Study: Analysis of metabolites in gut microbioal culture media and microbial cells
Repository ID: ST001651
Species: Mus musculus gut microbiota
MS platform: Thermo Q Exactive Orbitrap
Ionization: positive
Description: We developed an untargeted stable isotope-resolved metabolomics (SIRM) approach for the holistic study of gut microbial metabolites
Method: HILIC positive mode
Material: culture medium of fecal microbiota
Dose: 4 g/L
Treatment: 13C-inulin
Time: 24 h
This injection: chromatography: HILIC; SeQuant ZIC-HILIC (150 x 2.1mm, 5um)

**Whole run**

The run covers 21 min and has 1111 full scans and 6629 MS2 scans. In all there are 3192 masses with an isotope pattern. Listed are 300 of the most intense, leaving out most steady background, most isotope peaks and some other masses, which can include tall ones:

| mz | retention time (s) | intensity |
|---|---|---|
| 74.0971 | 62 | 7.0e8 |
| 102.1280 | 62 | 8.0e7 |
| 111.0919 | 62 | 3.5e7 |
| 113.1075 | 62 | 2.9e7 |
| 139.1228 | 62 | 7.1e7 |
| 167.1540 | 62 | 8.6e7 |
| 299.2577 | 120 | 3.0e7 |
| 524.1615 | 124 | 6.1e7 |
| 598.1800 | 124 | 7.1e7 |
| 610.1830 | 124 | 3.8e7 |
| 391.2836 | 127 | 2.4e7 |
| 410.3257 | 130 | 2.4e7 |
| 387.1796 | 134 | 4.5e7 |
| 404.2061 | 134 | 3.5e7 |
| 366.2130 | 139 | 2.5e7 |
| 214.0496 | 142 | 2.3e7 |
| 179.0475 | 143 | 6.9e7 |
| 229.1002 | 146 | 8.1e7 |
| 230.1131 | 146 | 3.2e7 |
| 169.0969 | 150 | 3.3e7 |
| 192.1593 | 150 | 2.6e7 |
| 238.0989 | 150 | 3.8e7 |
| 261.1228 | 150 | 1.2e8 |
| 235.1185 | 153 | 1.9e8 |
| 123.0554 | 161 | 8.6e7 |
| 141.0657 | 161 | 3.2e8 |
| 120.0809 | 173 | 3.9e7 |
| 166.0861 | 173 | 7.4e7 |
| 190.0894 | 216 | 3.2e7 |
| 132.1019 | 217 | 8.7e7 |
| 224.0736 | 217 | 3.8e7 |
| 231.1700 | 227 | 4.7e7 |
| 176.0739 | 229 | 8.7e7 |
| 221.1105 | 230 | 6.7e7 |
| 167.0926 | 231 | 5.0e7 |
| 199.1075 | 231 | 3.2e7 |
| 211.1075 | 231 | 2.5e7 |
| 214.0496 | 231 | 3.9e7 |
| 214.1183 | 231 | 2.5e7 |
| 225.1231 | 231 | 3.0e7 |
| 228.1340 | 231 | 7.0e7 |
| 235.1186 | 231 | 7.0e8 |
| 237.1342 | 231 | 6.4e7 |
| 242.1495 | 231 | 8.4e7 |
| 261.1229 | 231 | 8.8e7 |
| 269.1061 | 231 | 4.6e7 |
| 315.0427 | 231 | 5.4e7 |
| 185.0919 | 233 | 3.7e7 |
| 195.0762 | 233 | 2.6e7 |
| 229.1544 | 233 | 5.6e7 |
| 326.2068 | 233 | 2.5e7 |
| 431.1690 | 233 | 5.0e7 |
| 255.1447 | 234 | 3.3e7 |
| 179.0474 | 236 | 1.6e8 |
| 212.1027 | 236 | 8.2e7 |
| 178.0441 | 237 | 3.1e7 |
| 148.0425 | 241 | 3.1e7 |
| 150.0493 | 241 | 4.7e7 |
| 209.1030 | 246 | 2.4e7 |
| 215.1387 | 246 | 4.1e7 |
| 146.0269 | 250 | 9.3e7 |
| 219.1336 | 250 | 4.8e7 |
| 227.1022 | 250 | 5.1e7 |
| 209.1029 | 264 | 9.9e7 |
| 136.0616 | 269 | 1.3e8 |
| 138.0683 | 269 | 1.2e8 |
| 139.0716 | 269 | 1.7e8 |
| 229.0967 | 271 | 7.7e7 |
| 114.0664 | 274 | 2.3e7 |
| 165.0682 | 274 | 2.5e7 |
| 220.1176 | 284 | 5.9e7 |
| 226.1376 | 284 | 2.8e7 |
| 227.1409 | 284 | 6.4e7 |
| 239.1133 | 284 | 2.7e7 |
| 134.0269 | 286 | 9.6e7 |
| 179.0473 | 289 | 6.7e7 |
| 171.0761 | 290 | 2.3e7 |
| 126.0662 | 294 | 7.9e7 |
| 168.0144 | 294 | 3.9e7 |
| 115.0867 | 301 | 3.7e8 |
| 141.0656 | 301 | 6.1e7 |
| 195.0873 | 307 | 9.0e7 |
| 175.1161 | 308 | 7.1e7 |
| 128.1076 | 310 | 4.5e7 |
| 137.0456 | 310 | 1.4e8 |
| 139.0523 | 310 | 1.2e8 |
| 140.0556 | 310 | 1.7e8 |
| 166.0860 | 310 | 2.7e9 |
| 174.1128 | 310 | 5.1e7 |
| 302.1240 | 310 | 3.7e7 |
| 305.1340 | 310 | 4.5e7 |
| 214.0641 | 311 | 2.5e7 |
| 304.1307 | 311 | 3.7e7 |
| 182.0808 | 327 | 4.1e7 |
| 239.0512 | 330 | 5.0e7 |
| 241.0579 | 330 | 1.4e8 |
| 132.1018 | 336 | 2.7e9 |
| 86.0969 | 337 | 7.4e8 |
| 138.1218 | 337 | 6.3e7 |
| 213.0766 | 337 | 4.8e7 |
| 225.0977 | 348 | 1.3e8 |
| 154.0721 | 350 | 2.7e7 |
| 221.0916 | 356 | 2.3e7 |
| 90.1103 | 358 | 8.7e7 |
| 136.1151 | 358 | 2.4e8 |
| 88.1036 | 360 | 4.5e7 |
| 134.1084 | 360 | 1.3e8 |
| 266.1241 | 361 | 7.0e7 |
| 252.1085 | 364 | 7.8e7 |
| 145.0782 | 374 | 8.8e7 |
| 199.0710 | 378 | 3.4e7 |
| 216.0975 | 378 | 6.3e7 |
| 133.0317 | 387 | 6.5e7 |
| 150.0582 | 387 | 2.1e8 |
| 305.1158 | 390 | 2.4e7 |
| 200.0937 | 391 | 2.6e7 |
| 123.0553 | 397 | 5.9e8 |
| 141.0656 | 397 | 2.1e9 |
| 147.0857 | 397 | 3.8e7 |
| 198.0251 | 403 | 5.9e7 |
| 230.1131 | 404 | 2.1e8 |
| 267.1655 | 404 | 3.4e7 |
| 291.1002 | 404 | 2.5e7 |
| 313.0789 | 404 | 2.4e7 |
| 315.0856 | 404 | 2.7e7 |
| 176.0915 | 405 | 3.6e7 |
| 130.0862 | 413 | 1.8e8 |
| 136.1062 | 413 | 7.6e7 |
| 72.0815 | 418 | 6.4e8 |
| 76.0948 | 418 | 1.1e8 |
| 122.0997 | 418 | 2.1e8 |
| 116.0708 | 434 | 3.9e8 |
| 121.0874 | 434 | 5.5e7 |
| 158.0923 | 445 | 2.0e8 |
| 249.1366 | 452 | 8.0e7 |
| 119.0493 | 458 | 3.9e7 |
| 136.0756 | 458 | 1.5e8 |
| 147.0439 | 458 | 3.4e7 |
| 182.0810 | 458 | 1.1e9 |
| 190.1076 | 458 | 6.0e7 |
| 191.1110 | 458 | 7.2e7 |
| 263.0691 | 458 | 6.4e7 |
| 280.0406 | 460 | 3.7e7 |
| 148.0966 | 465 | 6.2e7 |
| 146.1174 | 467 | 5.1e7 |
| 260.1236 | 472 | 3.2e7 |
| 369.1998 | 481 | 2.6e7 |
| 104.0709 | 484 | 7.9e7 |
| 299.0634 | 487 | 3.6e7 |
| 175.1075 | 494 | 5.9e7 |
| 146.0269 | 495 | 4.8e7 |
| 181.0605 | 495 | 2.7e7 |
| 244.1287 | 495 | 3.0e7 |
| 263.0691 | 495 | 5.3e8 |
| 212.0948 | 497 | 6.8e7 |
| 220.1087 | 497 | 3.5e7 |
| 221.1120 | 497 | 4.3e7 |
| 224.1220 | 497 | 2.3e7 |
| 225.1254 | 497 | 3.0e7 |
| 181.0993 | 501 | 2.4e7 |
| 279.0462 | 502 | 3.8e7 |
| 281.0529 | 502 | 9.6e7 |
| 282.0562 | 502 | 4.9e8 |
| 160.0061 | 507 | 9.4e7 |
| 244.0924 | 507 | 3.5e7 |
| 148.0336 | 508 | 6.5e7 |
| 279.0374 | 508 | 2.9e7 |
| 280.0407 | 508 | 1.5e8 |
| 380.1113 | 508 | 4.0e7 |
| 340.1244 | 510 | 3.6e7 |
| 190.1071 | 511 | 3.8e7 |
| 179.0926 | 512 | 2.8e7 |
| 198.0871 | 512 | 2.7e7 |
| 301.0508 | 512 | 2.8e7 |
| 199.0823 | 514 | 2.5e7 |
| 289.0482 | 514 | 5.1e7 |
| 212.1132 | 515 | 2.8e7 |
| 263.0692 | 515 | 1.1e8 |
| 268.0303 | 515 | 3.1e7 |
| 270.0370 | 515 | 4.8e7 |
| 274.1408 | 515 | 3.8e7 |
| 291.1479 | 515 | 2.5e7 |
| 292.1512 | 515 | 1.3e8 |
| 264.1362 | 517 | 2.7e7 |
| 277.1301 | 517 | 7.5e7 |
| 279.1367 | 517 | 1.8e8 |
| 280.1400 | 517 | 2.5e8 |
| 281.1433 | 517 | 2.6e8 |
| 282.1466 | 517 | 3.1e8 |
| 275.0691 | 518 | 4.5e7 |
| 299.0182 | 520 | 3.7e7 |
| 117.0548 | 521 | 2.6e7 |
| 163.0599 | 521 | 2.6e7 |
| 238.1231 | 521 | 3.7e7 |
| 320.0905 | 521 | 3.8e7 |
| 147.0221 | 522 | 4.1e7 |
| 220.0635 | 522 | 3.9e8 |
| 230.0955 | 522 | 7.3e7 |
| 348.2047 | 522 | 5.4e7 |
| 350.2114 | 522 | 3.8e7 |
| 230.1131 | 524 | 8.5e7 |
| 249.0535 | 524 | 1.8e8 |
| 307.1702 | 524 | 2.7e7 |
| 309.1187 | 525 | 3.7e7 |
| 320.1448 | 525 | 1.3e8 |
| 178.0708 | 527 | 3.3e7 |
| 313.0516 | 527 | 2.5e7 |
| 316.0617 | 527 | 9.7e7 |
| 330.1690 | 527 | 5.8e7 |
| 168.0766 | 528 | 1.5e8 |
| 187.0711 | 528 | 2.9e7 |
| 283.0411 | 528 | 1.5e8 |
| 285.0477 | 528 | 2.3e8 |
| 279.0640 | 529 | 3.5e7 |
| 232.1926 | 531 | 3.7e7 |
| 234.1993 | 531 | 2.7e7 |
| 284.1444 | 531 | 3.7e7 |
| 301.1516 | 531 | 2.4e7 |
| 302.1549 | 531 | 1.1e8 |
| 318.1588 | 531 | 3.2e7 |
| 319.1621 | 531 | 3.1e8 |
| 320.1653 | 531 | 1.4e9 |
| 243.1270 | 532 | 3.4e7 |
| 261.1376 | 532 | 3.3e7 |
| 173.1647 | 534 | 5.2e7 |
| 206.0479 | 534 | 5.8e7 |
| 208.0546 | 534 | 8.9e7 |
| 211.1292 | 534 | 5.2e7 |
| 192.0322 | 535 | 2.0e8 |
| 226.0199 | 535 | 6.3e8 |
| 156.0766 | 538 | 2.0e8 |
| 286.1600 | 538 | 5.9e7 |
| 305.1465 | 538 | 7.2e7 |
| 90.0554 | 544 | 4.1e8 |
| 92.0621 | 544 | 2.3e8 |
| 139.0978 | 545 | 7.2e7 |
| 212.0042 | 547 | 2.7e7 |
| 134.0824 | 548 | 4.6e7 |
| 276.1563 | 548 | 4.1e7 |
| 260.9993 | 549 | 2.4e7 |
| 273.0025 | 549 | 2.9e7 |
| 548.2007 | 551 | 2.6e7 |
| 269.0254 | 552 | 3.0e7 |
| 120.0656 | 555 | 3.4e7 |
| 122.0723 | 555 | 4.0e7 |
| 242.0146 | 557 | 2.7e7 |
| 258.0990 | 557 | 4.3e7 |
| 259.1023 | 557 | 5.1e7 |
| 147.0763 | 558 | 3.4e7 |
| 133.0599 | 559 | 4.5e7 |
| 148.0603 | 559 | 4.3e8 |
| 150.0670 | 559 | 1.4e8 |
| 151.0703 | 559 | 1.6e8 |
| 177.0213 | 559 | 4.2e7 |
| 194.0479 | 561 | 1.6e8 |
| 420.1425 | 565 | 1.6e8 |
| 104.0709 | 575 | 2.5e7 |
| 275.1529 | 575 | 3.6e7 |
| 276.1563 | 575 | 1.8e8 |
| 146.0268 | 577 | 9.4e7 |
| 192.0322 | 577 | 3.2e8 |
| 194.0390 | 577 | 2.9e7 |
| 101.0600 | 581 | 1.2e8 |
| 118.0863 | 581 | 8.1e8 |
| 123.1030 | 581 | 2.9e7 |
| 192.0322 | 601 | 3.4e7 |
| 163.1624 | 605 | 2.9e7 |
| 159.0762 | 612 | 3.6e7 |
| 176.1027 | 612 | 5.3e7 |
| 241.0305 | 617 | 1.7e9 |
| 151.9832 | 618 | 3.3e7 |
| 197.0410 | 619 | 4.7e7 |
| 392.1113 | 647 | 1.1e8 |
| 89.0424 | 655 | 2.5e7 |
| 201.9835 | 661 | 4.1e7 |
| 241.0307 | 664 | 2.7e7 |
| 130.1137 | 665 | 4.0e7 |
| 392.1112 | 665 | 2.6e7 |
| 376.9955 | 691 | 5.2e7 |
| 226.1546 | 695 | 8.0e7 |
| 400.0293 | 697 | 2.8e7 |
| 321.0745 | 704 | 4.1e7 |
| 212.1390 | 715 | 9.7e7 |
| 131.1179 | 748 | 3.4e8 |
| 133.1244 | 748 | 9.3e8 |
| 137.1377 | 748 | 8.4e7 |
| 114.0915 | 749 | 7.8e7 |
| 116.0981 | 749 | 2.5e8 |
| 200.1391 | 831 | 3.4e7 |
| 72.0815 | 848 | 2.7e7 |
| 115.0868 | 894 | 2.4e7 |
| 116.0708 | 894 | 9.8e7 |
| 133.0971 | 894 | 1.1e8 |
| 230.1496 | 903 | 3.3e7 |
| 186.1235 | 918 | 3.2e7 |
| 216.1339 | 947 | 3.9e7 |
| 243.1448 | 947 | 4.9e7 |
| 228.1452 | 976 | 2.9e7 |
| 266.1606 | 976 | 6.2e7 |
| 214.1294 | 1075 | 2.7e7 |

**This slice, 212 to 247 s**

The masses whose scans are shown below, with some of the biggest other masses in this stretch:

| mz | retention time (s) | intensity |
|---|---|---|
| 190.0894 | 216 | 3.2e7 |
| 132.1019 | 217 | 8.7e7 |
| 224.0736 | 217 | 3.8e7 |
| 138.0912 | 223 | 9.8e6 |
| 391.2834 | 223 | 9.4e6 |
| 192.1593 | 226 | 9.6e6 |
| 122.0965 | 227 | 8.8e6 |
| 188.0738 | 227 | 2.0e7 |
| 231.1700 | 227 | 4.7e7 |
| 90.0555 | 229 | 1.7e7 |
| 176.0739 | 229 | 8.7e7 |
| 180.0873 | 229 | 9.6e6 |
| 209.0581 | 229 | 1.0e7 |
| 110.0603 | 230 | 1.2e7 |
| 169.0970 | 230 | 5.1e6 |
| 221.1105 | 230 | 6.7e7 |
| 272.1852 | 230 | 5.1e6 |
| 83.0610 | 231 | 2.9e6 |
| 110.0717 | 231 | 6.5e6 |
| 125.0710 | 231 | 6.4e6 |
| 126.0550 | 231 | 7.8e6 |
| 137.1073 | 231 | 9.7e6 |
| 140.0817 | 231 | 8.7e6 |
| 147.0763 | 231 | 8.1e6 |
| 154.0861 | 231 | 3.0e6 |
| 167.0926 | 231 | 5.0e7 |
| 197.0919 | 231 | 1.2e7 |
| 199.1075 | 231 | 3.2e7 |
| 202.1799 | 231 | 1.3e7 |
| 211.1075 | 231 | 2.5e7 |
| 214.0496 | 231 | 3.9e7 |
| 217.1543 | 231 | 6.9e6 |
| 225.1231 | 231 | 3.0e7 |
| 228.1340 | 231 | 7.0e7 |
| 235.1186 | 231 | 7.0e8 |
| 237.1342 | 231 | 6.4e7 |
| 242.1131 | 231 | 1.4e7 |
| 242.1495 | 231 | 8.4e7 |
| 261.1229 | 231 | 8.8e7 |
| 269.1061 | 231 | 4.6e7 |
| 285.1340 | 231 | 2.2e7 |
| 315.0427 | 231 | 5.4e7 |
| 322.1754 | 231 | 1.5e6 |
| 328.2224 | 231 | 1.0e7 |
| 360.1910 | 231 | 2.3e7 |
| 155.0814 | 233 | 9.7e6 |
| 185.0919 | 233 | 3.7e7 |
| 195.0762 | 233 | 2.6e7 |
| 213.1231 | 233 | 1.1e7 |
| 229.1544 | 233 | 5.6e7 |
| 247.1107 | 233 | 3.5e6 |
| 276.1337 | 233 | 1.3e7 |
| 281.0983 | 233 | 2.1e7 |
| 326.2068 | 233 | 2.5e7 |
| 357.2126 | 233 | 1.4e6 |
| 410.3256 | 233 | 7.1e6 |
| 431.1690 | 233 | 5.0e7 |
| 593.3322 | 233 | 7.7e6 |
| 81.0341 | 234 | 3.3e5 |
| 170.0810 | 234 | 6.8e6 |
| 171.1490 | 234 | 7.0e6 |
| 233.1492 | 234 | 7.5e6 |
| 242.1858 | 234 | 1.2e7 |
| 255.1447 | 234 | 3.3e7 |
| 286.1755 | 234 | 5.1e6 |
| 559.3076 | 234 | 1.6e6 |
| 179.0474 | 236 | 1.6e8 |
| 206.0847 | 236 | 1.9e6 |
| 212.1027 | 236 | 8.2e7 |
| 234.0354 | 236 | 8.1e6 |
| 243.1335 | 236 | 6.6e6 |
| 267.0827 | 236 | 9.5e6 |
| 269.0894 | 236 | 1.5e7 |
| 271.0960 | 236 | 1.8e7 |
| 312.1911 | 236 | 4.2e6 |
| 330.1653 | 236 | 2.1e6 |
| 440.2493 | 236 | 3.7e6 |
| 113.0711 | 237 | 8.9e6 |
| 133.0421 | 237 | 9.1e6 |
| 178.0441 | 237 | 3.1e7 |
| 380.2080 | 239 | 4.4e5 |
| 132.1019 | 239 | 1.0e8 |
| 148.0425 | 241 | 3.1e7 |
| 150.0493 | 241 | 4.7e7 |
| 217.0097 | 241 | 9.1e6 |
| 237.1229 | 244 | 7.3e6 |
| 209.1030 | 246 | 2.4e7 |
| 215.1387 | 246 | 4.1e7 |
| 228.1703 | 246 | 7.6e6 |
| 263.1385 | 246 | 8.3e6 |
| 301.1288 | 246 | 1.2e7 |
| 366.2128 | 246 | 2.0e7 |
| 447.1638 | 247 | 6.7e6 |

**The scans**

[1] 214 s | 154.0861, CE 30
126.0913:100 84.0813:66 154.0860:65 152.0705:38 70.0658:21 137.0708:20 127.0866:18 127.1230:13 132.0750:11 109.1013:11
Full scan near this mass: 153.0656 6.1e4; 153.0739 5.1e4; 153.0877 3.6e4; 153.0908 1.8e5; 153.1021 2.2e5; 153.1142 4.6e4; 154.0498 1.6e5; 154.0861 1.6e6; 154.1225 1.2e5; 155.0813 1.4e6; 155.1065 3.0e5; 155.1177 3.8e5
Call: The ion is C8H12NO2+. Estimated probability 1.00.
Assigned peaks:
m/z 154.0860 C8H12NO2+ (precursor)
m/z 126.0913 C7H12NO+ (CO lost)
m/z 84.0813 C5H10N+ (C3H2O2 lost)
m/z 70.0658 C4H8N+ (C4H4O2 lost)

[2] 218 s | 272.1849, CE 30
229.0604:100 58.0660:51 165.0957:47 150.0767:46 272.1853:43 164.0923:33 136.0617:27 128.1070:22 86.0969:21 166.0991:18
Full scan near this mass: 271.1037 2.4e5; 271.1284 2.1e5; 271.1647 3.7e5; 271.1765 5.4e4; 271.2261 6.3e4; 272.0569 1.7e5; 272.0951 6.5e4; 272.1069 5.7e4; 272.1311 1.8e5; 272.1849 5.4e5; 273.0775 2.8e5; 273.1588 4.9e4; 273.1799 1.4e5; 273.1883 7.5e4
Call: Tentative composition C14H26NO4+. The call may need more than this one scan. Estimated probability 0.69.
Assigned peaks:
m/z 272.1853 C14H26NO4+ (precursor)
m/z 164.0923 C6H14NO4+ (C8H12 lost)
m/z 150.0767 C5H12NO4+ (C9H14 lost)

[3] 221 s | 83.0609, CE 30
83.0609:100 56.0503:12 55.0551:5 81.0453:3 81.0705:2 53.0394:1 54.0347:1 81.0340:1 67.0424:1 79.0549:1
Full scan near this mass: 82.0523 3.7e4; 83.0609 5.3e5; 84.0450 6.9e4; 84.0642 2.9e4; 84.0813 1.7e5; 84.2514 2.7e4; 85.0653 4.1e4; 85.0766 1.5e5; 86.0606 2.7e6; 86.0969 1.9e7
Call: Losses from the precursor: HCN to 56.0503. Small ions: 81.0453 C4H5N2+. Formula: undetermined. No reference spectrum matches.

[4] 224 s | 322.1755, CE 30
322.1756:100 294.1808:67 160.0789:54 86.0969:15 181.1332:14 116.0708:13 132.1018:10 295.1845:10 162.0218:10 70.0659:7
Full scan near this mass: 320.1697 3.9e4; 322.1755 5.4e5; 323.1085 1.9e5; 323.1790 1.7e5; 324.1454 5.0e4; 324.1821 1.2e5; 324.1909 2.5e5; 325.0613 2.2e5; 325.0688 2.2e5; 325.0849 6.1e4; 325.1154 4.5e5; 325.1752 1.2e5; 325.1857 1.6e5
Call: Tentative composition C16H24N3O4+. The call may need more than this one scan. Estimated probability 0.59.
Assigned peaks:
m/z 322.1756 C16H24N3O4+ (precursor)
m/z 294.1808 C15H24N3O3+ (CO lost)
m/z 181.1332 C10H17N2O+ (C6H7NO3 lost)
m/z 132.1018 C6H14NO2+ (C10H10N2O2 lost)
m/z 116.0708 C5H10NO2+
m/z 86.0969 C5H12N+
m/z 70.0659 C4H8N+

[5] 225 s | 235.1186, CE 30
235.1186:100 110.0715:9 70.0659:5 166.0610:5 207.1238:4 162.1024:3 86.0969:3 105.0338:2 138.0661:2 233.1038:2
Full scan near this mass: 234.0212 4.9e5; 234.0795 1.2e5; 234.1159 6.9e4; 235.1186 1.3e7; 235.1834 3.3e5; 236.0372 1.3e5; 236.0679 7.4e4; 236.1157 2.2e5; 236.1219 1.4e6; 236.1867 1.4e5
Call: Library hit: Cyclo(his-pro); C11H14N4O2; [M+H]+; O=C1NC(Cc2cnc[nH]2)C(=O)N2CCCC12.
Assigned peaks:
m/z 235.1186 C11H15N4O2+ (precursor)
m/z 207.1238 C10H15N4O+ (CO lost)
m/z 166.0610 C7H8N3O2+ (C4H7N lost)
m/z 162.1024 C9H12N3+ (C2H3NO2 lost)
m/z 138.0661 C6H8N3O+ (C5H7NO lost)
m/z 110.0715 C5H8N3+ histidine immonium
m/z 70.0659 C4H8N+ pyrrolinium (proline/pyrrolidine immonium)

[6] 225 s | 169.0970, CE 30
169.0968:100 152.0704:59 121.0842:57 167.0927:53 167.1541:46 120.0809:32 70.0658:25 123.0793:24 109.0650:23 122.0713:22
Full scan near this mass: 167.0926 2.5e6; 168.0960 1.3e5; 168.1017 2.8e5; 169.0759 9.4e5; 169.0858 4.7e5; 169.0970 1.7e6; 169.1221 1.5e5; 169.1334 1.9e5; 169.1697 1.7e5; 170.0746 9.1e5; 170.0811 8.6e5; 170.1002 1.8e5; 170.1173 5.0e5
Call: Likely formula C8H12N2O2 ([M+H]+, ion C8H13N2O2+). The spectrum may be mixed.

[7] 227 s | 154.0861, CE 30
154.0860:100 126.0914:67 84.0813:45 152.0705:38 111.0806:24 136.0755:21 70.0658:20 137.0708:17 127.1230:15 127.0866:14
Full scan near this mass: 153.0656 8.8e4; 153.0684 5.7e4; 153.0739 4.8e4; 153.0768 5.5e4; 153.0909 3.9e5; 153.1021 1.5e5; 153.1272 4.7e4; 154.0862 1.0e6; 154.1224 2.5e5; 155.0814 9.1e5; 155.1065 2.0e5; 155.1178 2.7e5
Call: The ion is C8H12NO2+. Estimated probability 1.00.
Assigned peaks:
m/z 154.0860 C8H12NO2+ (precursor)
m/z 136.0755 C8H10NO+ (H2O lost)
m/z 126.0914 C7H12NO+ (CO lost)
m/z 111.0806 C7H11O+ (HNCO lost)
m/z 84.0813 C5H10N+ (C3H2O2 lost)
m/z 70.0658 C4H8N+ (C4H4O2 lost)

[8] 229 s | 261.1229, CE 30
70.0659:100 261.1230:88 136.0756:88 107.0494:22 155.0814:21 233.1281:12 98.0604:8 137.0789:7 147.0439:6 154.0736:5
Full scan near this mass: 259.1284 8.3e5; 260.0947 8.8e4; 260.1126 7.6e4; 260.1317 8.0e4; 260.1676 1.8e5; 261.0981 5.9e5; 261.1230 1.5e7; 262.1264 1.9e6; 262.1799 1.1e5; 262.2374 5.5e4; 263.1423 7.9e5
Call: C14H16N2O3, seen as [M+H]+. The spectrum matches cyclo(tyrosyl-prolyl), O=C1C(Cc2ccc(O)cc2)N=C(O)C2CCCN12 (MSI level 2).
Assigned peaks:
m/z 261.1230 C14H17N2O3+ (precursor)
m/z 233.1281 C13H17N2O2+ (CO lost)
m/z 155.0814 C7H11N2O2+ (C7H6O lost)
m/z 147.0439 C9H7O2+ (C5H10N2O lost)
m/z 136.0756 C8H10NO+ tyrosine immonium
m/z 107.0494 C7H7O+ hydroxybenzyl
m/z 98.0604 C5H8NO+ (C9H9NO2 lost)
m/z 70.0659 C4H8N+ pyrrolinium (proline/pyrrolidine immonium)

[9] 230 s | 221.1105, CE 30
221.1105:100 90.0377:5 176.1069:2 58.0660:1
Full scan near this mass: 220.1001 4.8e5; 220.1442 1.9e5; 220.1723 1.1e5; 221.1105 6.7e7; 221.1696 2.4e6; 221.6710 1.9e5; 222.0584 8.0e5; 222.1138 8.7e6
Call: [M+H]+ of C12H16N2S; best candidate, uncertain: Xylazine, Cc1cccc(C)c1NC1=NCCCS1. A better scan would help confirm this. Estimated probability 0.65.
Chance of each structure for C12H16N2S [M+H]+:
Xylazine, Cc1cccc(C)c1NC1=NCCCS1 65%
[2-(1H-indol-3-yl)ethyl-methylamino]methanethiol, CN(CS)CCc1c[nH]c2ccccc12 3%
something else 32%
Assigned peaks:
m/z 221.1105 C12H17N2S+ (precursor)
m/z 90.0377 C3H8NS+ (C9H9N lost)
m/z 58.0660 C3H8N+ (C9H9NS lost)

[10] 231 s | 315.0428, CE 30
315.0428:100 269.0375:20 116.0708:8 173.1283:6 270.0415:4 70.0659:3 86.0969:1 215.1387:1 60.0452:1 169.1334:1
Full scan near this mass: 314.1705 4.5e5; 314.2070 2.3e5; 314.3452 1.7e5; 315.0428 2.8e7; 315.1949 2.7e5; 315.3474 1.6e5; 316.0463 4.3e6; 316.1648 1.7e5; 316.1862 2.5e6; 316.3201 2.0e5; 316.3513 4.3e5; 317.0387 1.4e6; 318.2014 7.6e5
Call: Losses from the precursor: CH2O2 to 269.0375. Small ions: 86.0969 C5H12N+. Formula: undetermined. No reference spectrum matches.

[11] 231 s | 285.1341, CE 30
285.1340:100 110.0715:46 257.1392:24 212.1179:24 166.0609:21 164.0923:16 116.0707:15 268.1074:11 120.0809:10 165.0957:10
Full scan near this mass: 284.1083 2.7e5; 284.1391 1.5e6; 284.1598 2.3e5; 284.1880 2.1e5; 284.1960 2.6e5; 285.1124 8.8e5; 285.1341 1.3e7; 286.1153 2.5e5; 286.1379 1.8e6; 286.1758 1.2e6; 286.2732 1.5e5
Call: Tentatively CYCLO(-HIS-PHE), O=C1NC(Cc2cnc[nH]2)C(=O)NC1Cc1ccccc1 or a related isomer (C15H16N4O2, [M+H]+). A better scan would help confirm this. Estimated probability 0.57.
Assigned peaks:
m/z 285.1340 C15H17N4O2+ (precursor)
m/z 268.1074 C15H14N3O2+ (NH3 lost)
m/z 257.1392 C14H17N4O+ (CO lost)
m/z 212.1179 C13H14N3+ (C2H3NO2 lost)
m/z 166.0609 C7H8N3O2+ (C8H9N lost)
m/z 120.0809 C8H10N+ (C7H7N3O2 lost)
m/z 116.0707 C5H10NO2+ (C10H7N3 lost)
m/z 110.0715 C5H8N3+ (C10H9NO2 lost)

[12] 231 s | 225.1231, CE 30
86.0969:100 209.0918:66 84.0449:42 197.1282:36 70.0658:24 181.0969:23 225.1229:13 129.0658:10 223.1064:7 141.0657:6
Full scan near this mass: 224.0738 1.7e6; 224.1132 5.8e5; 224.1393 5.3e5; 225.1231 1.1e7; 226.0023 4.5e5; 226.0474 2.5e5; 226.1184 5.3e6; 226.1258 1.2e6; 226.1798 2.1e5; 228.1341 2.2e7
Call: The ion is C11H17N2O3+. Estimated probability 0.99.
Assigned peaks:
m/z 225.1229 C11H17N2O3+ (precursor)
m/z 209.0918 C10H13N2O3+ (CH4 lost)
m/z 197.1282 C10H17N2O2+ (CO lost)
m/z 181.0969 C9H13N2O2+ (C2H4O lost)
m/z 141.0657 C6H9N2O2+ (C5H8O lost)
m/z 129.0658 C5H9N2O2+ (C6H8O lost)
m/z 86.0969 C5H12N+ (C6H5NO3 lost)
m/z 84.0449 C4H6NO+ (C7H11NO2 lost)
m/z 70.0658 C4H8N+ (C7H9NO3 lost)

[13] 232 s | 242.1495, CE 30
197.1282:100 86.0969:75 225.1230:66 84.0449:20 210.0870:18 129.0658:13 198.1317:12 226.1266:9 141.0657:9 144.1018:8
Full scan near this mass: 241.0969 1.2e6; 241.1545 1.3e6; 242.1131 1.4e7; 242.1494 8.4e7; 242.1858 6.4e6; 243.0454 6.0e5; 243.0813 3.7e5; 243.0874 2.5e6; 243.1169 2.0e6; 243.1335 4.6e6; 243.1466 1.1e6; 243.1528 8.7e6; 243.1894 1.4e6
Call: Tentatively CC(C)CC1NC(=O)C(CCC(N)=O)NC1=O or a related isomer (C11H19N3O3, [M+H]+). Estimated probability 0.62.
Assigned peaks:
m/z 225.1230 C11H17N2O3+ (NH3 lost)
m/z 197.1282 C10H17N2O2+ (CH3NO lost)
m/z 144.1018 C7H14NO2+ (C4H6N2O lost)
m/z 141.0657 C6H9N2O2+ (C5H11NO lost)
m/z 129.0658 C5H9N2O2+ (C6H11NO lost)
m/z 86.0969 C5H12N+ (C6H8N2O3 lost)
m/z 84.0449 C4H6NO+ (C7H14N2O2 lost)

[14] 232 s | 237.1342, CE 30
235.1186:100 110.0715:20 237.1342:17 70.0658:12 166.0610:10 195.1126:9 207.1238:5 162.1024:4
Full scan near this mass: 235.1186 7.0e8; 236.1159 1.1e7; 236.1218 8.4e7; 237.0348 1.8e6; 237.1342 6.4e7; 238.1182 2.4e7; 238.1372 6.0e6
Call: The ion is C11H17N4O2+. Another ion of the same compound would help confirm this.

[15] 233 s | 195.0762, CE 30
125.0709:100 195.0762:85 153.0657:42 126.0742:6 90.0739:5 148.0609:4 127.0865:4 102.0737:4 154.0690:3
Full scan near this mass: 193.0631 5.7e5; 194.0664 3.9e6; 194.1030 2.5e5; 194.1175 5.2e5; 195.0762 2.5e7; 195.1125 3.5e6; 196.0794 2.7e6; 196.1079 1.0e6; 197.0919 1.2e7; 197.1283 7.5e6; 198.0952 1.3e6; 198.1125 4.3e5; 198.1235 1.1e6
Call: The ion is C9H11N2O3+. Another ion of the same compound would help confirm this. Estimated probability 0.98.
Assigned peaks:
m/z 195.0762 C9H11N2O3+ (precursor)
m/z 153.0657 C7H9N2O2+ (C2H2O lost)
m/z 125.0709 C6H9N2O+ (C3H2O2 lost)

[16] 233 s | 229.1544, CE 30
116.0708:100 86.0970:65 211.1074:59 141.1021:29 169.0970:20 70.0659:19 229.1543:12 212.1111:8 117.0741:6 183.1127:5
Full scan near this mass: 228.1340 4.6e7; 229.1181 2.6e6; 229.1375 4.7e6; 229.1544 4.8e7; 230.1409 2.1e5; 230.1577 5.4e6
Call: The ion is C11H21N2O3+. Estimated probability 0.98.
Assigned peaks:
m/z 229.1543 C11H21N2O3+ (precursor)
m/z 183.1127 C9H15N2O2+ (C2H6O lost)
m/z 169.0970 C8H13N2O2+ (C3H8O lost)
m/z 141.1021 C7H13N2O+ (C4H8O2 lost)
m/z 116.0708 C5H10NO2+ (C6H11NO lost)
m/z 86.0970 C5H12N+ (C6H9NO3 lost)
m/z 70.0659 C4H8N+ (C7H13NO3 lost)

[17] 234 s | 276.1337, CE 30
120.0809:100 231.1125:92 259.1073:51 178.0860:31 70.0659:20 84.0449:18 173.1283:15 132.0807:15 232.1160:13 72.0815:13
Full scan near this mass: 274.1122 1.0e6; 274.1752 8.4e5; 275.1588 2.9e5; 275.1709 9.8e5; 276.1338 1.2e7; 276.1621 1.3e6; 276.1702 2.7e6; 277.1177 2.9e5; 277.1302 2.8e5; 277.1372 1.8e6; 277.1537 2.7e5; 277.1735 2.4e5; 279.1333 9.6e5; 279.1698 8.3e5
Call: The ion is C14H18N3O3+. Estimated probability 1.00.
Assigned peaks:
m/z 259.1073 C14H15N2O3+ (NH3 lost)
m/z 231.1125 C13H15N2O2+ (CH3NO lost)
m/z 178.0860 C10H12NO2+ (C4H6N2O lost)
m/z 132.0807 C9H10N+ (C5H8N2O3 lost)
m/z 120.0809 C8H10N+ (C6H8N2O3 lost)
m/z 84.0449 C4H6NO+ (C10H12N2O2 lost)
m/z 72.0815 C4H10N+
m/z 70.0659 C4H8N+

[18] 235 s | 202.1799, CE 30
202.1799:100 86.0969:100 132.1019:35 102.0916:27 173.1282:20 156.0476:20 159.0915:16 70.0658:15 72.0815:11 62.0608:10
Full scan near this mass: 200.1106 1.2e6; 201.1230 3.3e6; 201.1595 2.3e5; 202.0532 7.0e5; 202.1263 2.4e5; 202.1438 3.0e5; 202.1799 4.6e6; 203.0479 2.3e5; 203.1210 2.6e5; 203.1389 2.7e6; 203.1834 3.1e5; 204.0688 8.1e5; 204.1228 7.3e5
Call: The ion is C11H24NO2+. Estimated probability 0.99.
Assigned peaks:
m/z 202.1799 C11H24NO2+ (precursor)
m/z 132.1019 C6H14NO2+ (C5H10 lost)
m/z 102.0916 C5H12NO+ (C6H12O lost)
m/z 86.0969 C5H12N+ (C6H12O2 lost)
m/z 72.0815 C4H10N+ (C7H14O2 lost)
m/z 70.0658 C4H8N+ (C7H16O2 lost)
m/z 62.0608 C2H8NO+ (C9H16O lost)

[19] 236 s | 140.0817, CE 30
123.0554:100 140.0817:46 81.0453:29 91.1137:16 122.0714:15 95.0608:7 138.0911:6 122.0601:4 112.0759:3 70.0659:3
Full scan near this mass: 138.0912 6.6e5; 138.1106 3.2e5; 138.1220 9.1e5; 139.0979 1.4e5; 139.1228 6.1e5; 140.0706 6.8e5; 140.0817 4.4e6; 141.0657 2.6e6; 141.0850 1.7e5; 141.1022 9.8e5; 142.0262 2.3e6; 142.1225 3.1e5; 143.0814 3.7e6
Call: Likely formula C6H9N3O ([M+H]+, ion C6H10N3O+). Estimated probability 0.94.
Chance of each structure for C6H9N3O [M+H]+:
histidinal, NC(C=O)Cc1c[nH]cn1 6%
4-Amino-5-hydroxymethyl-2-methylpyrimidine, Cc1ncc(CO)c(=N)[nH]1 4%
something else 90%
Assigned peaks:
m/z 140.0817 C6H10N3O+ (precursor)
m/z 123.0554 C6H7N2O+ (NH3 lost)
m/z 122.0714 C6H8N3+ (H2O lost)
m/z 95.0608 C5H7N2+ (CH3NO lost)
m/z 81.0453 C4H5N2+ (C2H5NO lost)

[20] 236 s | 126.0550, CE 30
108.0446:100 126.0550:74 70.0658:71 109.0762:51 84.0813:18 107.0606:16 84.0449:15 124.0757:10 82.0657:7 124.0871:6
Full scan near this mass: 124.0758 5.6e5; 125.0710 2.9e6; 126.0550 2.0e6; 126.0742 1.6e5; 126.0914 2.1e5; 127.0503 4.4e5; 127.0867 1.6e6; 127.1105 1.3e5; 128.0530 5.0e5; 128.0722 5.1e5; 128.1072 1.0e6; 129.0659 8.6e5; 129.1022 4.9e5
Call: Likely formula C6H7NO2 ([M+H]+, ion C6H8NO2+). Estimated probability 0.89.
Assigned peaks:
m/z 126.0550 C6H8NO2+ (precursor)
m/z 108.0446 C6H6NO+ (H2O lost)
m/z 84.0449 C4H6NO+ (C2H2O lost)
m/z 82.0657 C5H8N+ (CO2 lost)
m/z 70.0658 C4H8N+ (C2O2 lost)

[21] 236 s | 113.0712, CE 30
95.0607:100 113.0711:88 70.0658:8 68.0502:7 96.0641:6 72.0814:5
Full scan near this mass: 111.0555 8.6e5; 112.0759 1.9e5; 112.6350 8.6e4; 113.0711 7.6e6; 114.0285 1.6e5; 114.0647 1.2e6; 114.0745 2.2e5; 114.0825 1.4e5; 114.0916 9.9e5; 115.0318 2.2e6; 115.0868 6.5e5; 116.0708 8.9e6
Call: Likely formula C5H8N2O ([M+H]+, ion C5H9N2O+). Estimated probability 0.97. Class: Azoles.
Chance of each structure for C5H8N2O [M+H]+:
OCCc1c[nH]cn1 25%
something else 75%
Assigned peaks:
m/z 113.0711 C5H9N2O+ (precursor)
m/z 95.0607 C5H7N2+ (H2O lost)
m/z 70.0658 C4H8N+ (HNCO lost)
m/z 68.0502 C4H6N+ (CH3NO lost)

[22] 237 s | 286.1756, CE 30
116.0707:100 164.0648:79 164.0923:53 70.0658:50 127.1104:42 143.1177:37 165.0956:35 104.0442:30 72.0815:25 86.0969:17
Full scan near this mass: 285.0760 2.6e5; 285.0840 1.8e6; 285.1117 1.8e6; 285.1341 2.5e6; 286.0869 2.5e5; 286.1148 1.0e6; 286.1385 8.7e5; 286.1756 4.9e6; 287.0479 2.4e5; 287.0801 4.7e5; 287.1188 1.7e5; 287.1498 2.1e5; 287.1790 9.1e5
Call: Likely formula C13H23N3O4 ([M+H]+, ion C13H24N3O4+). Estimated probability 0.99.
Assigned peaks:
m/z 164.0923 C6H14NO4+ (C7H10N2 lost)
m/z 143.1177 C7H15N2O+ (C6H9NO3 lost)
m/z 116.0707 C5H10NO2+ (C8H14N2O2 lost)
m/z 86.0969 C5H12N+
m/z 72.0815 C4H10N+
m/z 70.0658 C4H8N+

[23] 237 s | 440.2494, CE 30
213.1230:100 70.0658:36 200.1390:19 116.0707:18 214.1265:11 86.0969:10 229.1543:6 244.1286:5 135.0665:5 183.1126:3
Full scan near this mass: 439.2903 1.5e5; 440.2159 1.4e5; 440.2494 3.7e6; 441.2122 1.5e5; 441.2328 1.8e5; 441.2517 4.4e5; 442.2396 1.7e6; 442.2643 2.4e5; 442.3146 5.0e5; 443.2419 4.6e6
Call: Likely formula C20H33N5O6 ([M+H]+, ion C20H34N5O6+). Estimated probability 0.96.
Chance of each structure for C20H33N5O6 [M+H]+:
CCC(C)C(NC(=O)C(N)CC(N)=O)C(=O)N1CCCC1C(=O)N1CCCC1C(=O)O (in silico) 15%
something else 85%
Assigned peaks:
m/z 244.1286 C10H18N3O4+ (C10H16N2O2 lost)
m/z 229.1543 C11H21N2O3+
m/z 213.1230 C10H17N2O3+
m/z 200.1390 C9H18N3O2+
m/z 135.0665 C6H7N4+
m/z 116.0707 C5H10NO2+
m/z 86.0969 C5H12N+
m/z 70.0658 C4H8N+

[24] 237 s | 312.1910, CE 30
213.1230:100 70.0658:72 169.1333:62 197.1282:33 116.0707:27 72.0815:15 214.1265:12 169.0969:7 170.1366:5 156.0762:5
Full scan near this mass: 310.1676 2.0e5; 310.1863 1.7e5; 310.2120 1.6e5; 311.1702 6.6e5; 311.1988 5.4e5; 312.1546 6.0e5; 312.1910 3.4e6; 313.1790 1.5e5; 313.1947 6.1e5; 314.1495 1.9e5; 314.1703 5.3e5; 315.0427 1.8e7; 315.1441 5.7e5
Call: Formula C15H25N3O4, ion [M+H]+. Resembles Val-pro-pro (CC(C)C(N)C(=O)N1CCCC1C(=O)N1CCCC1C(=O)O) but not peak for peak; possibly an isomer.
Assigned peaks:
m/z 213.1230 C10H17N2O3+ (C5H9NO lost)
m/z 197.1282 C10H17N2O2+ (C5H9NO2 lost)
m/z 169.1333 C9H17N2O+ (C6H9NO3 lost)
m/z 116.0707 C5H10NO2+ (C10H16N2O2 lost)
m/z 72.0815 C4H10N+
m/z 70.0658 C4H8N+

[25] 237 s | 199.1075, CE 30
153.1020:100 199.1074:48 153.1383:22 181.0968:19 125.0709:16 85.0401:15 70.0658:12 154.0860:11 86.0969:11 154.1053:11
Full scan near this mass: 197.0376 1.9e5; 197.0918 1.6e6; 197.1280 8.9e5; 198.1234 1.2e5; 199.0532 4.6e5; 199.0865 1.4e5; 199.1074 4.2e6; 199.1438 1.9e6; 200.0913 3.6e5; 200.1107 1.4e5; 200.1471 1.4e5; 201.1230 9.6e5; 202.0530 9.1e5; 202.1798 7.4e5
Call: The ion is C9H15N2O3+. Estimated probability 0.99.
Assigned peaks:
m/z 199.1074 C9H15N2O3+ (precursor)
m/z 181.0968 C9H13N2O2+ (H2O lost)
m/z 154.0860 C8H12NO2+ (CH3NO lost)
m/z 153.1020 C8H13N2O+ (CH2O2 lost)
m/z 125.0709 C6H9N2O+ (C3H6O2 lost)
m/z 86.0969 C5H12N+ (C4H3NO3 lost)
m/z 85.0401 C3H5N2O+ (C6H10O2 lost)
m/z 70.0658 C4H8N+ (C5H7NO3 lost)

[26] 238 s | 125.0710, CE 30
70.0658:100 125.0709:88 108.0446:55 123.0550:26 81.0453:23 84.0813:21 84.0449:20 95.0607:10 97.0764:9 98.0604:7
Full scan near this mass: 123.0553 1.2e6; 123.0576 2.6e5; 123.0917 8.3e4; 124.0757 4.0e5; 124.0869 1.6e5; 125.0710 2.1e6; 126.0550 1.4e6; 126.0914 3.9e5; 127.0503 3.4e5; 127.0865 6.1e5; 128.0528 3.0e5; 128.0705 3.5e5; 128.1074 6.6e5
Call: Elutes with scan 15, which has this ion among its fragments, so it may be a piece formed before the scan. Without that clue: The ion is C6H9N2O+. Estimated probability 1.00.
Assigned peaks:
m/z 125.0709 C6H9N2O+ (precursor)
m/z 108.0446 C6H6NO+ (NH3 lost)
m/z 98.0604 C5H8NO+ (HCN lost)
m/z 97.0764 C5H9N2+ (CO lost)
m/z 95.0607 C5H7N2+ (CH2O lost)
m/z 84.0449 C4H6NO+ (C2H3N lost)
m/z 81.0453 C4H5N2+ (C2H4O lost)
m/z 70.0658 C4H8N+ (C2HNO lost)

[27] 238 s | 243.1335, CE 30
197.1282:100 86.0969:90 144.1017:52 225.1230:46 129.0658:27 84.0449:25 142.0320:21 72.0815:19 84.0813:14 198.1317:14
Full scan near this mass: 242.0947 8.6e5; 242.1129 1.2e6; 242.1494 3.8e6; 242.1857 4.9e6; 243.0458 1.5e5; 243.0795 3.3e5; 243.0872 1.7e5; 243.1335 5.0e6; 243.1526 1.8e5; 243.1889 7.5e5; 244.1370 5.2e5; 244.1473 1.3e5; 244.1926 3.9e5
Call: Likely formula C11H18N2O4 ([M+H]+, ion C11H19N2O4+). Estimated probability 0.97.
Assigned peaks:
m/z 225.1230 C11H17N2O3+ (H2O lost)
m/z 197.1282 C10H17N2O2+ (CH2O2 lost)
m/z 144.1017 C7H14NO2+ (C4H5NO2 lost)
m/z 129.0658 C5H9N2O2+ (C6H10O2 lost)
m/z 86.0969 C5H12N+ (C6H7NO4 lost)
m/z 84.0813 C5H10N+ (C6H9NO4 lost)
m/z 84.0449 C4H6NO+ (C7H13NO3 lost)
m/z 72.0815 C4H10N+ (C7H9NO4 lost)

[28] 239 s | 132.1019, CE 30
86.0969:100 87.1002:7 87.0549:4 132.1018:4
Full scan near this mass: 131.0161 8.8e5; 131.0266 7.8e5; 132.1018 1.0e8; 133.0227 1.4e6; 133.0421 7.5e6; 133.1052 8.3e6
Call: Likely formula C6H13NO2 ([M+H]+, ion C6H14NO2+). Estimated probability 0.99.
Chance of each structure for C6H13NO2 [M+H]+:
2-(propylamino)propanoic acid, CCCNC(C)C(=O)O 5%
Leucine, CC(C)CC(N)C(=O)O 5%
something else 90%
Assigned peaks:
m/z 132.1018 C6H14NO2+ (precursor)
m/z 86.0969 C5H12N+ (CH2O2 lost)

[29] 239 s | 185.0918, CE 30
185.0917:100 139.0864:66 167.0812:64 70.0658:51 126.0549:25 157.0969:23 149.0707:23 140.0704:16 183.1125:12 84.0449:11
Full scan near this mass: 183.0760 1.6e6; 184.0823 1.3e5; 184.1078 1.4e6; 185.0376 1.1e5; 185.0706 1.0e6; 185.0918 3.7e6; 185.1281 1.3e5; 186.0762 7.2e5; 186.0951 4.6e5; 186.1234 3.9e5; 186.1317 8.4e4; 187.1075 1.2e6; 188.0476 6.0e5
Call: The ion is C8H13N2O3+. Estimated probability 1.00.
Assigned peaks:
m/z 185.0917 C8H13N2O3+ (precursor)
m/z 167.0812 C8H11N2O2+ (H2O lost)
m/z 157.0969 C7H13N2O2+ (CO lost)
m/z 149.0707 C8H9N2O+ (2 H2O lost)
m/z 140.0704 C7H10NO2+ (CH3NO lost)
m/z 139.0864 C7H11N2O+ (CH2O2 lost)
m/z 126.0549 C6H8NO2+ (C2H5NO lost)
m/z 84.0449 C4H6NO+ (C4H7NO2 lost)
m/z 70.0658 C4H8N+ (C4H5NO3 lost)

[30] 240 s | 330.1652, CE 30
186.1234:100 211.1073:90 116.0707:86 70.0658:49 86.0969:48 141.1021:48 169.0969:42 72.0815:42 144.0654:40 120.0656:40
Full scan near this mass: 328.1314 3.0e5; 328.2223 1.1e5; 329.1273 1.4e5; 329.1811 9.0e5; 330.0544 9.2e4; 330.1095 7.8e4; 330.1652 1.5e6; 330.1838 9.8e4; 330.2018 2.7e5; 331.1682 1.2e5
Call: Tentative composition C14H24N3O6+. Estimated probability 0.63.
Chance of each structure for C14H23N3O6 [M+H]+:
Asp-Val-Pro, CC(C)C(NC(=O)C(N)CC(=O)O)C(=O)N1CCCC1C(=O)O 19%
something else 81%
Assigned peaks:
m/z 211.1073 C10H15N2O3+ (C4H9NO3 lost)
m/z 186.1234 C8H16N3O2+ (C6H8O4 lost)
m/z 169.0969 C8H13N2O2+ (C6H11NO4 lost)
m/z 144.0654 C6H10NO3+ (C8H14N2O3 lost)
m/z 141.1021 C7H13N2O+ (C7H11NO5 lost)
m/z 120.0656 C4H10NO3+
m/z 116.0707 C5H10NO2+
m/z 86.0969 C5H12N+
m/z 72.0815 C4H10N+
m/z 70.0658 C4H8N+

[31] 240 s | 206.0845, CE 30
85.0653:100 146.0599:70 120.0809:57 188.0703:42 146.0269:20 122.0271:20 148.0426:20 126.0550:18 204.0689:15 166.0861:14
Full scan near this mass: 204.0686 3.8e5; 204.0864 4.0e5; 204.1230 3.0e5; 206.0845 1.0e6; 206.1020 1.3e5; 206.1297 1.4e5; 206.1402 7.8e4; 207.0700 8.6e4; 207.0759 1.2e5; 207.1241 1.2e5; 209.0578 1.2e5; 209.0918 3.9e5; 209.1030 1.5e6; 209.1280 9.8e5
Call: [M+H]+ of C8H15NO3S; best candidate, uncertain: CC(=O)CC(C)NC(CS)C(=O)O. Estimated probability 0.55.
Chance of each structure for C8H15NO3S [M+H]+:
CC(=O)CC(C)NC(CS)C(=O)O 55%
something else 45%
Assigned peaks:
m/z 148.0426 C5H10NO2S+ (C3H6O lost)
m/z 146.0269 C5H8NO2S+ (C3H8O lost)
m/z 126.0550 C6H8NO2+
m/z 122.0271 C3H8NO2S+ (C5H8O lost)
m/z 120.0809 C8H10N+
m/z 85.0653 C5H9O+ (C3H7NO2S lost)

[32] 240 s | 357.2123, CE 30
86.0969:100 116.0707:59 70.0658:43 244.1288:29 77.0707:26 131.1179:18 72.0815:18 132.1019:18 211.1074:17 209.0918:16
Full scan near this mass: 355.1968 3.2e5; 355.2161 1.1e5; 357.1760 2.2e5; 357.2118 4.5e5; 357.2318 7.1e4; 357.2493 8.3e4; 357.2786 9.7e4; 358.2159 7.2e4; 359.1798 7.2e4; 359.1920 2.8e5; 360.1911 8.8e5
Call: Likely formula C16H28N4O5 ([M+H]+, ion C16H29N4O5+). Estimated probability 0.95. Class: Carboxylic acids and derivatives.
Assigned peaks:
m/z 244.1288 C10H18N3O4+ (C6H11NO lost)
m/z 211.1074 C10H15N2O3+ (C6H14N2O2 lost)
m/z 209.0918 C10H13N2O3+ (C6H16N2O2 lost)
m/z 132.1019 C6H14NO2+
m/z 131.1179 C6H15N2O+
m/z 116.0707 C5H10NO2+
m/z 86.0969 C5H12N+
m/z 77.0707 C2H9N2O+
m/z 72.0815 C4H10N+
m/z 70.0658 C4H8N+

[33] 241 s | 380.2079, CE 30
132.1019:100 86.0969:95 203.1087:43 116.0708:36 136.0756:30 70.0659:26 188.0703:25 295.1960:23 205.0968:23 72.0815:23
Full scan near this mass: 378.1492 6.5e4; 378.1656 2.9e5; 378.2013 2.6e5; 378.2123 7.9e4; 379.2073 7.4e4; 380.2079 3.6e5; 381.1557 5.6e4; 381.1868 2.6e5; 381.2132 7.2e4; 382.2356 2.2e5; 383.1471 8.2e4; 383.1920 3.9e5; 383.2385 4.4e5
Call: Small ions: 136.0756 C8H10NO+, 132.1019 C6H14NO2+, 116.0708 C5H10NO2+, 86.0969 C5H12N+, 72.0815 C4H10N+. Possible markers: 136.0756 (tyrosine immonium), 86.0969 (leucine or isoleucine immonium). Formula: undetermined. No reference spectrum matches.

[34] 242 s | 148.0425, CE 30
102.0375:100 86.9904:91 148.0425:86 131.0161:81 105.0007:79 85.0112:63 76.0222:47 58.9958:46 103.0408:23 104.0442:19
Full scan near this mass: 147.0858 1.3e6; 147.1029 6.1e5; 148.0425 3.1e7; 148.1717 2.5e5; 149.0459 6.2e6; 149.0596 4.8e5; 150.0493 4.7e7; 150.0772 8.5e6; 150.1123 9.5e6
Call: Losses from the precursor: NH3 to 131.0161, CH2O2 to 102.0375. Formula: undetermined. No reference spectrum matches.

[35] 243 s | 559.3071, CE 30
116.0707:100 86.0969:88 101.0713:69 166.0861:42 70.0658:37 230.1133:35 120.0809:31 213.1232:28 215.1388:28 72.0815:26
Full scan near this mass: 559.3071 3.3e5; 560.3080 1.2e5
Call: Likely formula C24H42N6O9 ([M+H]+, ion C24H43N6O9+). Estimated probability 0.94.
Assigned peaks:
m/z 230.1133 C9H16N3O4+
m/z 215.1388 C10H19N2O3+
m/z 213.1232 C10H17N2O3+
m/z 166.0861 C9H12NO2+
m/z 120.0809 C8H10N+
m/z 116.0707 C5H10NO2+
m/z 101.0713 C4H9N2O+
m/z 86.0969 C5H12N+
m/z 72.0815 C4H10N+
m/z 70.0658 C4H8N+

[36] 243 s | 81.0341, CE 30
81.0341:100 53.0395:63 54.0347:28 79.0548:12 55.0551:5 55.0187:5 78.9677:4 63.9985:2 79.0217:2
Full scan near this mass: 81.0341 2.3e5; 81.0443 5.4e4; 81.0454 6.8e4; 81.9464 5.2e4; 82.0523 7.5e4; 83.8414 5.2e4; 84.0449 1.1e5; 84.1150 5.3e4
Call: Losses from the precursor: CO to 53.0395. Formula: undetermined. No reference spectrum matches.

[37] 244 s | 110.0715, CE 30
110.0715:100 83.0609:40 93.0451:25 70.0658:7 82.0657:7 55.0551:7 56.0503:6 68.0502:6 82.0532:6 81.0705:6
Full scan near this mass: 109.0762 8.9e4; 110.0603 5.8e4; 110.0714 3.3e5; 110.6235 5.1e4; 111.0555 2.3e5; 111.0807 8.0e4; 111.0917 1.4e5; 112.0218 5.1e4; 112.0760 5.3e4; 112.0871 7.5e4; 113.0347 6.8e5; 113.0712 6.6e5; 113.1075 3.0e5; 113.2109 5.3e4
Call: This mass peaks at the same time as that of scan 5, which has this ion among its fragments, so it may be a piece broken off in the ion source. Going by this scan only: The ion is C5H8N3+. Possibly formed in the source. Estimated probability 1.00.
Assigned peaks:
m/z 110.0715 C5H8N3+ (precursor)
m/z 93.0451 C5H5N2+ (NH3 lost)
m/z 83.0609 C4H7N2+ (HCN lost)
m/z 70.0658 C4H8N+ (CN2 lost)
m/z 68.0502 C4H6N+ (CH2N2 lost)
m/z 56.0503 C3H6N+ (C2H2N2 lost)
m/z 55.0551 C4H7+ (CHN3 lost)

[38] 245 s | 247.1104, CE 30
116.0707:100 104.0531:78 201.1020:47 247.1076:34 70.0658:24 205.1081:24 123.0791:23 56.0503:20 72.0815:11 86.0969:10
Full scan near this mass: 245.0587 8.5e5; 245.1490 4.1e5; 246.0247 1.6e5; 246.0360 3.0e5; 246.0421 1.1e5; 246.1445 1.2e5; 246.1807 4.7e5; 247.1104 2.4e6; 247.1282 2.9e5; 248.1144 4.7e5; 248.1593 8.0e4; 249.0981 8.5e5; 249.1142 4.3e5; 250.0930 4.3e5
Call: Tentative composition C10H19N2O3S+. Estimated probability 0.54.
Chance of each structure for C10H18N2O3S [M+H]+:
Methionylproline, CSCCC(N)C(=O)N1CCCC1C(=O)O 38%
something else 62%
Assigned peaks:
m/z 116.0707 C5H10NO2+ (C5H9NOS lost)
m/z 104.0531 C4H10NS+ (C6H9NO3 lost)
m/z 86.0969 C5H12N+ (C5H7NO3S lost)
m/z 72.0815 C4H10N+ (C6H9NO3S lost)
m/z 70.0658 C4H8N+ (C6H11NO3S lost)
m/z 56.0503 C3H6N+ (C7H13NO3S lost)

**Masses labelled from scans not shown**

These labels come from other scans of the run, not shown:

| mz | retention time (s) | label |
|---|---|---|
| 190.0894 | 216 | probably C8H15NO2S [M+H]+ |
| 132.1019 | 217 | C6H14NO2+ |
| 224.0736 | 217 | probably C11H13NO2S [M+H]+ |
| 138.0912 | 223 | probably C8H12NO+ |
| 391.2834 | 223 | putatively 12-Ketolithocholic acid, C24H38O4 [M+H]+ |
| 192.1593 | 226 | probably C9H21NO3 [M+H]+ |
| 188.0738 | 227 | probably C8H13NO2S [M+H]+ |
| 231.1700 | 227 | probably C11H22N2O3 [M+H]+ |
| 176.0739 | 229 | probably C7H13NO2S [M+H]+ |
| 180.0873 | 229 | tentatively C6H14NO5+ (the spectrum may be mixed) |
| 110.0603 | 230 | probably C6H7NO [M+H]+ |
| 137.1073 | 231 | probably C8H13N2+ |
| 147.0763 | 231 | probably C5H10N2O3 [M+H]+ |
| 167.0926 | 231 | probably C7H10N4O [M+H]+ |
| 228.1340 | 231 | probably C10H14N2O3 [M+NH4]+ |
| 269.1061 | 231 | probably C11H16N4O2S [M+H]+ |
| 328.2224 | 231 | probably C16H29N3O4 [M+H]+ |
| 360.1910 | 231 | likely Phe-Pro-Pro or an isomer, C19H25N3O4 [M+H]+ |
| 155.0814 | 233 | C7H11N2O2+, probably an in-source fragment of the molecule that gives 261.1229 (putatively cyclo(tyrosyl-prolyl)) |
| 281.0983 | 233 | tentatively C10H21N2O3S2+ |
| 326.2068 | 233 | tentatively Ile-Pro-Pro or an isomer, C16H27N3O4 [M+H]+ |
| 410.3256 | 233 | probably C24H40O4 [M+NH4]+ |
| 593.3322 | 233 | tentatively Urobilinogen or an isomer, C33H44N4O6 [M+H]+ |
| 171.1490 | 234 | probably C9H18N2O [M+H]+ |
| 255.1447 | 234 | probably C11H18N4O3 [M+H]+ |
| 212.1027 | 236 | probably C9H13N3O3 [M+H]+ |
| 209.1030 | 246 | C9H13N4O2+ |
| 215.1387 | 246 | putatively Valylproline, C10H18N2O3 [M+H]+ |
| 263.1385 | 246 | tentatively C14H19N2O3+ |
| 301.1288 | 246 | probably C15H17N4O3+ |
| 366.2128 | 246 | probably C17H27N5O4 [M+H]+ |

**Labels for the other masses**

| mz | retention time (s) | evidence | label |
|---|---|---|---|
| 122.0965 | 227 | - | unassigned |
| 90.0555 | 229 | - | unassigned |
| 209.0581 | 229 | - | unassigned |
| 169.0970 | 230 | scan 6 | probably C8H12N2O2 [M+H]+ (the spectrum may be mixed) |
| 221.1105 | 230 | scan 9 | tentatively Xylazine, C12H16N2S [M+H]+ |
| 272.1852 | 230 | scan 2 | tentatively C14H26NO4+ |
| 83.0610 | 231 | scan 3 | unassigned |
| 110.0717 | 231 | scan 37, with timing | C5H8N3+, probably an in-source fragment of the molecule that gives 235.1186 (putatively Cyclo(his-pro)) |
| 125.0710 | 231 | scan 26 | C6H9N2O+ |
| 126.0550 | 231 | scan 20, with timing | C6H8NO2+, probably an in-source fragment of the molecule that gives 185.0919 (C8H13N2O3+) |
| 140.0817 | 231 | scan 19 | probably C6H9N3O [M+H]+ |
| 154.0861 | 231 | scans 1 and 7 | C8H12NO2+ |
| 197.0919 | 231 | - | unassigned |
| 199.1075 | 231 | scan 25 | C9H15N2O3+ |
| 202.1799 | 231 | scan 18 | C11H24NO2+ |
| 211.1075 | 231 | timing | probably [M+H]+ of the molecule that gives 228.1340 (C10H14N2O3) |
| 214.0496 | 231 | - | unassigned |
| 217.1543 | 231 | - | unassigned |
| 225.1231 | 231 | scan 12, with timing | probably [M+H-NH3]+ of the molecule that gives 242.1495 (tentatively CC(C)CC1NC(=O)C(CCC(N)=O)NC1=O or an isomer) |
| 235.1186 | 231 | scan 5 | putatively Cyclo(his-pro), C11H14N4O2 [M+H]+ |
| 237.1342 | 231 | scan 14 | probably C11H17N4O2+ |
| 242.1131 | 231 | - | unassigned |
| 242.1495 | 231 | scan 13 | tentatively CC(C)CC1NC(=O)C(CCC(N)=O)NC1=O or an isomer, C11H19N3O3 [M+H]+ |
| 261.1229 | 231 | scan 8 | putatively cyclo(tyrosyl-prolyl), C14H16N2O3 [M+H]+ |
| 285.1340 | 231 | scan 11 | tentatively CYCLO(-HIS-PHE) or an isomer, C15H16N4O2 [M+H]+ |
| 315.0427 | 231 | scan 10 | unassigned |
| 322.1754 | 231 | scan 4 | tentatively C16H24N3O4+ |
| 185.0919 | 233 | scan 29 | C8H13N2O3+ |
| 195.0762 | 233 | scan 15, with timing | probably [M+H-NH3]+ of the molecule that gives 212.1027 (C9H13N3O3) |
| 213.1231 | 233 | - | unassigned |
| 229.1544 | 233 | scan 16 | C11H21N2O3+ |
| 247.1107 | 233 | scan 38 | tentatively C10H19N2O3S+ |
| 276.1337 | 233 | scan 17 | C14H18N3O3+ |
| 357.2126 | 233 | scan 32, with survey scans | probably an isotope peak of 355.2161, and not the ion that its scan alone suggests |
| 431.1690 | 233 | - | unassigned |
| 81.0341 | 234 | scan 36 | unassigned |
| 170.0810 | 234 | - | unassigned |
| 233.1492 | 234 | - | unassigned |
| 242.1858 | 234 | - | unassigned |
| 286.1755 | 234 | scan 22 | probably C13H23N3O4 [M+H]+ |
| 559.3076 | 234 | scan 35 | probably C24H42N6O9 [M+H]+ |
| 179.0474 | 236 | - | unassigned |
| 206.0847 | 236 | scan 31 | tentatively CC(=O)CC(C)NC(CS)C(=O)O, C8H15NO3S [M+H]+ |
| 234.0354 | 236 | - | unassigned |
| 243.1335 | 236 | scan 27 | probably C11H18N2O4 [M+H]+ |
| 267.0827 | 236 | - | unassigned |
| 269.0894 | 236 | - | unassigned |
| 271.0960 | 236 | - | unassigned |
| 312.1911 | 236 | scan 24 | tentatively Val-pro-pro or an isomer, C15H25N3O4 [M+H]+ |
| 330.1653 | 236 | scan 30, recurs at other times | tentatively C14H24N3O6+ (perhaps background, or a peak's tail) |
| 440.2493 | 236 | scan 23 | probably C20H33N5O6 [M+H]+ |
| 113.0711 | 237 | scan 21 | probably C5H8N2O [M+H]+ |
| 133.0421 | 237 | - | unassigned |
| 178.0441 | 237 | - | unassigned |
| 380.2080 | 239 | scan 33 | unassigned |
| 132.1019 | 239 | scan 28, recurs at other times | probably C6H13NO2 [M+H]+ (perhaps background, or a peak's tail) |
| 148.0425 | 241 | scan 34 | unassigned |
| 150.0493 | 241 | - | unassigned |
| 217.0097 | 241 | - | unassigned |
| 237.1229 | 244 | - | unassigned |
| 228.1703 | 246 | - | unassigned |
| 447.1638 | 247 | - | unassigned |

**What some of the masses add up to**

- At 231 s, 2 masses probably come from one molecule, putatively Cyclo(his-pro) (C11H14N4O2): 235.1186 [M+H]+ and 110.0717 fragment.
- At 231 s, 2 masses probably come from one molecule, putatively cyclo(tyrosyl-prolyl) (C14H16N2O3): 261.1229 [M+H]+ and 155.0814 fragment.
- At 231 s, 2 masses probably come from one molecule, tentatively CC(C)CC1NC(=O)C(CCC(N)=O)NC1=O or an isomer (C11H19N3O3): 242.1495 [M+H]+ and 225.1231 [M+H-NH3]+.
- At 231 s, 2 masses probably come from one molecule, C10H14N2O3: 228.1340 [M+NH4]+ and 211.1075 [M+H]+.
- At 236 s, 2 masses probably come from one molecule, C9H13N3O3: 212.1027 [M+H]+ and 195.0762 [M+H-NH3]+.